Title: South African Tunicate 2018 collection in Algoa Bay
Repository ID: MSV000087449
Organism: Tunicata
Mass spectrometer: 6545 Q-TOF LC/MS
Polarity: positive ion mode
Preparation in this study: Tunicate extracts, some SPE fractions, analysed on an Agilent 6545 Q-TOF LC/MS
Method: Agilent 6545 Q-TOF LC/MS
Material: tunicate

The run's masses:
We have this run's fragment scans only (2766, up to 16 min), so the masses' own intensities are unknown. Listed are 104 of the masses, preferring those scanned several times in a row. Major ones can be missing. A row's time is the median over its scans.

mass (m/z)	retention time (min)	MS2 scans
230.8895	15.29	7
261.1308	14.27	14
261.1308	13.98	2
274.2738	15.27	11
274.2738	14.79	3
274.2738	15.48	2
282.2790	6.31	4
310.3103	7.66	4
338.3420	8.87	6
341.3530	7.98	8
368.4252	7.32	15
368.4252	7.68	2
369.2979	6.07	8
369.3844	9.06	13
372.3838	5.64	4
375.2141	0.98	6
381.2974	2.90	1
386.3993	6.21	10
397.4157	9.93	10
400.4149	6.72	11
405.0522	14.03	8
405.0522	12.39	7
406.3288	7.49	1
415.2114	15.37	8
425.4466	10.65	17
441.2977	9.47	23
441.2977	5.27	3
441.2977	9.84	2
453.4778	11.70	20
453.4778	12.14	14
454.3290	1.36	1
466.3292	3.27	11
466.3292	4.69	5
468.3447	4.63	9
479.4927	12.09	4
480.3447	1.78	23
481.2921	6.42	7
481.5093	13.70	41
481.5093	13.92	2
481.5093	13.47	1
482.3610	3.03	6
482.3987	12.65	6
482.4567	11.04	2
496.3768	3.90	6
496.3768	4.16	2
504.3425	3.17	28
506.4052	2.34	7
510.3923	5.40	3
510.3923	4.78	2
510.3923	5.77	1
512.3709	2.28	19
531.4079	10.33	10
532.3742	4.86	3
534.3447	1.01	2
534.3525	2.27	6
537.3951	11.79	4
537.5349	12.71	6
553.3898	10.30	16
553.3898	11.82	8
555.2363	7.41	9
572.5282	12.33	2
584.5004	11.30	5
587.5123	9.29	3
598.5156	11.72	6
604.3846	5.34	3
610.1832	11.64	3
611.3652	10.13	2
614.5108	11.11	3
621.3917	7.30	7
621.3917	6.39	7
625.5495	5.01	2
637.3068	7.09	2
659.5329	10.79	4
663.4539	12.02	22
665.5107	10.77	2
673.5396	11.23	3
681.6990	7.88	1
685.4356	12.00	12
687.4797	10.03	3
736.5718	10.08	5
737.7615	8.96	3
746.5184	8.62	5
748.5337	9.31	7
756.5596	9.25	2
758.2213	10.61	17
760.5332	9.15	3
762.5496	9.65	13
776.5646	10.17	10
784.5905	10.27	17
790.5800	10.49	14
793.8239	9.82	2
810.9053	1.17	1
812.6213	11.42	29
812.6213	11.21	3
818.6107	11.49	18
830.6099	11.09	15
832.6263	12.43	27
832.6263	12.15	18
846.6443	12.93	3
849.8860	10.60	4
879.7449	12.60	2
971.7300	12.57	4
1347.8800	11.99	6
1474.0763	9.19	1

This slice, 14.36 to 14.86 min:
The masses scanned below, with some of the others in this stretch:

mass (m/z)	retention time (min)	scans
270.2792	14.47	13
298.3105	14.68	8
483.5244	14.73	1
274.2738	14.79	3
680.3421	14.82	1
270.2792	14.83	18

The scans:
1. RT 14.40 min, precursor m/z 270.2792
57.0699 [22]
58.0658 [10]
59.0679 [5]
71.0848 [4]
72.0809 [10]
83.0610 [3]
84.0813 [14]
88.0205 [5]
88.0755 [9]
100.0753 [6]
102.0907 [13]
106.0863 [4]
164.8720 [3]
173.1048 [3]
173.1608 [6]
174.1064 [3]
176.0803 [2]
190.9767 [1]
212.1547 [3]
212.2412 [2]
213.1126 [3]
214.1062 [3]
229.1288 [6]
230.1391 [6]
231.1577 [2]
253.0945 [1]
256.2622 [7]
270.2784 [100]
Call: Ion C17H36NO+, likely [M+H]+ of C17H35NO; structure open. (p = 0.94).
Assigned peaks:
- 57.0699: C4H9+
- 58.0658: C3H8N+
- 71.0848: C5H11+
- 72.0809: C4H10N+
- 84.0813: C5H10N+
- 88.0755: C4H10NO+
- 100.0753: C5H10NO+
- 102.0907: C5H12NO+
- 256.2622: C16H34NO+ loss of CH2
- 270.2784: precursor
Chance of each structure for C17H35NO [M+H]+:
- 4-tridecylmorpholine, CCCCCCCCCCCCCN1CCOCC1 (0.29)
- 4-(11-methyldodecyl)morpholine, CC(C)CCCCCCCCCCN1CCOCC1 (0.04)
- something else (0.67)

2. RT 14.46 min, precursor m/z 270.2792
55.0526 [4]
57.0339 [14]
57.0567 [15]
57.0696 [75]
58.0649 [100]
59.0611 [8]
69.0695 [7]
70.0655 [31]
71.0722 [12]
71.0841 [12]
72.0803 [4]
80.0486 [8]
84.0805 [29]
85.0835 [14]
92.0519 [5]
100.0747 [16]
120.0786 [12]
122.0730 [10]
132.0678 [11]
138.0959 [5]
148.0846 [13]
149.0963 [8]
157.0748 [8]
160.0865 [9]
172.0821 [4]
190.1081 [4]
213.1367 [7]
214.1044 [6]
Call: Composition C17H36NO+; not identified further. (p = 1.00).
Assigned peaks:
- 57.0339: C3H5O+
- 57.0696: C4H9+
- 58.0649: C3H8N+
- 69.0695: C5H9+
- 70.0655: C4H8N+
- 72.0803: C4H10N+
- 84.0805: C5H10N+
- 100.0747: C5H10NO+

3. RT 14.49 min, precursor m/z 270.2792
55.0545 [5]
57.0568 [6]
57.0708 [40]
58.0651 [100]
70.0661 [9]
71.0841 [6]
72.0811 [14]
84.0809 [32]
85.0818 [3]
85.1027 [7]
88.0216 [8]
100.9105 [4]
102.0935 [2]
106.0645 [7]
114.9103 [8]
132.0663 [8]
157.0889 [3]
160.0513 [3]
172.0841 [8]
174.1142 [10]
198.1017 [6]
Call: Composition C17H36NO+; not identified further. (p = 1.00).
Assigned peaks:
- 55.0545: C4H7+
- 57.0708: C4H9+
- 58.0651: C3H8N+
- 72.0811: C4H10N+
- 84.0809: C5H10N+

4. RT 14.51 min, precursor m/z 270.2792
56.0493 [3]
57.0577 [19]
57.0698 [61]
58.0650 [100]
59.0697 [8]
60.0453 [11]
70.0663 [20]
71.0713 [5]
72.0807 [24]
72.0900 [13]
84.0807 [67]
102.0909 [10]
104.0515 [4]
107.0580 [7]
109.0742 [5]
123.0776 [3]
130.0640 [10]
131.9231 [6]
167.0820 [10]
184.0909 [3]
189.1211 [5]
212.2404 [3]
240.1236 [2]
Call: Composition C17H36NO+; not identified further. (p = 1.00).
Assigned peaks:
- 57.0698: C4H9+
- 58.0650: C3H8N+
- 60.0453: C2H6NO+
- 72.0807: C4H10N+
- 84.0807: C5H10N+
- 102.0909: C5H12NO+

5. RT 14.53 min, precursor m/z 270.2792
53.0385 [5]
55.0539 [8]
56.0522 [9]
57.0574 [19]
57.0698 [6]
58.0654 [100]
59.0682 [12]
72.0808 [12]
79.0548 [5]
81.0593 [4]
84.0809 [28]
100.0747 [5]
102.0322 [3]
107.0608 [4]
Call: Composition C17H36NO+; not identified further. (p = 1.00).
Assigned peaks:
- 53.0385: C4H5+
- 55.0539: C4H7+
- 57.0698: C4H9+
- 58.0654: C3H8N+
- 72.0808: C4H10N+
- 79.0548: C6H7+
- 84.0809: C5H10N+
- 100.0747: C5H10NO+

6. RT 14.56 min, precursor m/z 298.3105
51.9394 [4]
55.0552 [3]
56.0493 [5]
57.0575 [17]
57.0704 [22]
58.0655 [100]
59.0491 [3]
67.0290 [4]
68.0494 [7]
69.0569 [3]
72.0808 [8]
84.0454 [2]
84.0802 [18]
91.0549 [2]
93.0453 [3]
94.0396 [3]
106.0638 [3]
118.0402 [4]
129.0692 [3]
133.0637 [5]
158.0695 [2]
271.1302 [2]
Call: Composition C19H40NO+; not identified further. (p = 0.99).
Assigned peaks:
- 56.0493: C3H6N+
- 57.0704: C4H9+
- 58.0655: C3H8N+
- 68.0494: C4H6N+
- 72.0808: C4H10N+
- 84.0802: C5H10N+
Chance of each structure for C19H40NO [M]+:
- dimethyl-(oxiran-2-ylmethyl)-tetradecylazanium, CCCCCCCCCCCCCC[N+](C)(C)CC1CO1 (0.13)
- something else (0.87)

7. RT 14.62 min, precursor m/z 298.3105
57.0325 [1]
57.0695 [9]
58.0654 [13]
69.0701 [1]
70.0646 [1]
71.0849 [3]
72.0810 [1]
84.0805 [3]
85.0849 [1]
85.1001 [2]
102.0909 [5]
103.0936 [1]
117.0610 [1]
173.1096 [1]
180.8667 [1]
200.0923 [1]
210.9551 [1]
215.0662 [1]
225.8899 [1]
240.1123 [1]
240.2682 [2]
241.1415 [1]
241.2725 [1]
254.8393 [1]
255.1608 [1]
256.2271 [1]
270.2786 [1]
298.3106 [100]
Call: Composition C19H40NO+; not identified further. (p = 1.00).
Assigned peaks:
- 57.0325: C3H5O+
- 57.0695: C4H9+
- 58.0654: C3H8N+
- 69.0701: C5H9+
- 70.0646: C4H8N+
- 71.0849: C5H11+
- 72.0810: C4H10N+
- 84.0805: C5H10N+
- 102.0909: C5H12NO+
- 240.2682: C16H34N+ loss of C3H6O
- 270.2786: C17H36NO+ loss of C2H4
- 298.3106: precursor

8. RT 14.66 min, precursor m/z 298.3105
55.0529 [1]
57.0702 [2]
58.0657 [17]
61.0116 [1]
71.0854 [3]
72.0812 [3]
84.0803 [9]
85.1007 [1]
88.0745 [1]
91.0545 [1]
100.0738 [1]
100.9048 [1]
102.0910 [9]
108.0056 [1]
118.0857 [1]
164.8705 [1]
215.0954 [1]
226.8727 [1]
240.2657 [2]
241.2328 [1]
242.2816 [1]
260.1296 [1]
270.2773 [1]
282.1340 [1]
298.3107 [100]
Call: Composition C19H40NO+; not identified further. (p = 0.99).
Assigned peaks:
- 57.0702: C4H9+
- 58.0657: C3H8N+
- 71.0854: C5H11+
- 72.0812: C4H10N+
- 84.0803: C5H10N+
- 85.1007: C6H13+
- 102.0910: C5H12NO+
- 298.3107: precursor
Chance of each structure for C19H40NO [M]+:
- dimethyl-(oxiran-2-ylmethyl)-tetradecylazanium, CCCCCCCCCCCCCC[N+](C)(C)CC1CO1 (0.13)
- something else (0.87)

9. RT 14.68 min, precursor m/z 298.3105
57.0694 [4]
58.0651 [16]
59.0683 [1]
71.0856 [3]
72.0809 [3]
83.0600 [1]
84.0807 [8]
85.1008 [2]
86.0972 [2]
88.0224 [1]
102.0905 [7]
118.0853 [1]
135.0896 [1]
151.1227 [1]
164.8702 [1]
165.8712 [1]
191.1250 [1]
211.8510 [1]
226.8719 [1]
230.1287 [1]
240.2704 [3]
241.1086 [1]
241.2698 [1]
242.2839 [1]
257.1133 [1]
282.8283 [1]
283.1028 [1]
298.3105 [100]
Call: Composition C19H40NO+; not identified further. (p = 1.00).
Assigned peaks:
- 57.0694: C4H9+
- 58.0651: C3H8N+
- 71.0856: C5H11+
- 72.0809: C4H10N+
- 84.0807: C5H10N+
- 85.1008: C6H13+
- 86.0972: C5H12N+
- 102.0905: C5H12NO+
- 242.2839: C16H36N+ loss of C3H4O
- 298.3105: precursor

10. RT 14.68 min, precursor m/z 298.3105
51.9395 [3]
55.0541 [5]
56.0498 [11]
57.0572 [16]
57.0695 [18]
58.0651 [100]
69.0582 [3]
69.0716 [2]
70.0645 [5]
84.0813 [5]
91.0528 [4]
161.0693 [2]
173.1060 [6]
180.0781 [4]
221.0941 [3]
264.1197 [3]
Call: Composition C19H40NO+; not identified further. (p = 0.99).
Assigned peaks:
- 55.0541: C4H7+
- 56.0498: C3H6N+
- 57.0695: C4H9+
- 58.0651: C3H8N+
- 70.0645: C4H8N+
- 84.0813: C5H10N+
Chance of each structure for C19H40NO [M]+:
- dimethyl-(oxiran-2-ylmethyl)-tetradecylazanium, CCCCCCCCCCCCCC[N+](C)(C)CC1CO1 (0.13)
- something else (0.87)

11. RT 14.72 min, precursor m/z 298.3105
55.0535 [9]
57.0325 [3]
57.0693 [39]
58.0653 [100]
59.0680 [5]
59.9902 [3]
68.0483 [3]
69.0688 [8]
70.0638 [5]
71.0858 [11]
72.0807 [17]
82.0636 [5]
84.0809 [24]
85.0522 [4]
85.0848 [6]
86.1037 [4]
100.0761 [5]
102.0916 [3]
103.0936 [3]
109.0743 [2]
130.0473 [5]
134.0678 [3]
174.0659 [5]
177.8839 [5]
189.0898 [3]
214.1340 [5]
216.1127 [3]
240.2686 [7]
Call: Composition C19H40NO+; not identified further. (p = 0.99).
Assigned peaks:
- 55.0535: C4H7+
- 57.0693: C4H9+
- 58.0653: C3H8N+
- 71.0858: C5H11+
- 72.0807: C4H10N+
- 84.0809: C5H10N+
- 100.0761: C5H10NO+
- 240.2686: C16H34N+ loss of C3H6O
Chance of each structure for C19H40NO [M]+:
- dimethyl-(oxiran-2-ylmethyl)-tetradecylazanium, CCCCCCCCCCCCCC[N+](C)(C)CC1CO1 (0.13)
- something else (0.87)

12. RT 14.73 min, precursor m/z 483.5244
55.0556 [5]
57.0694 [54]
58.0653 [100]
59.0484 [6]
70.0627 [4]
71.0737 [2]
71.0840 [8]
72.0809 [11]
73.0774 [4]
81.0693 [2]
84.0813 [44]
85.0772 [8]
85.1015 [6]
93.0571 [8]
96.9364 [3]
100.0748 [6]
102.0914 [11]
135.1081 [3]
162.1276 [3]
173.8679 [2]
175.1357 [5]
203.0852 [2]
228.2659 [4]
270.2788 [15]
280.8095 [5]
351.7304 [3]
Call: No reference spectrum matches. Formula candidates: C31H67N2O+ 0.44. Fragments with one fitting formula: 102.0914 C5H12NO+, 85.1015 C6H13+, 84.0813 C5H10N+, 72.0809 C4H10N+, 59.0484 C3H7O+, 58.0653 C3H8N+, 57.0694 C4H9+. Often a marker: 84.0813 (lysine or pipecolate immonium); isomers are possible.

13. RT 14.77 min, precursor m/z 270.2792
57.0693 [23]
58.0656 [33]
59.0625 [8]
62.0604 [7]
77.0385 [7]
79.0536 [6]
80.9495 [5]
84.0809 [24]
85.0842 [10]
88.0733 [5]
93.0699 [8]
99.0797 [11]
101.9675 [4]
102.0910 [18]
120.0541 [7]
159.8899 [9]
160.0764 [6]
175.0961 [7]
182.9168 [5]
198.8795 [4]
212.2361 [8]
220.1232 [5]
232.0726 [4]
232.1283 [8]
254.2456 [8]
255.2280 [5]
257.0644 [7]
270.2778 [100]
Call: Composition C17H36NO+; not identified further. (p = 0.93).
Assigned peaks:
- 57.0693: C4H9+
- 58.0656: C3H8N+
- 62.0604: C2H8NO+
- 79.0536: C6H7+
- 84.0809: C5H10N+
- 93.0699: C7H9+
- 99.0797: C6H11O+
- 102.0910: C5H12NO+
- 212.2361: C14H30N+ loss of C3H6O
- 270.2778: precursor

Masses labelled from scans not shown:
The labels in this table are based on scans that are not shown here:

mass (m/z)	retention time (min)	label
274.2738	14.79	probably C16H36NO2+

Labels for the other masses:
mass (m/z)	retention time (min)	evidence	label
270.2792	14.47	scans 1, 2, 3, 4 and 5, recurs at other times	probably C17H35NO [M+H]+ (perhaps background, or a peak's tail)
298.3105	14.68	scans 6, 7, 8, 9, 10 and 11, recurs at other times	C19H40NO+ (perhaps background, or a peak's tail)
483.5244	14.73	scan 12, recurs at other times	not assigned (perhaps background, or a peak's tail)
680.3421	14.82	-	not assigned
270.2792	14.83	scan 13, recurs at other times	C17H36NO+ (perhaps background, or a peak's tail)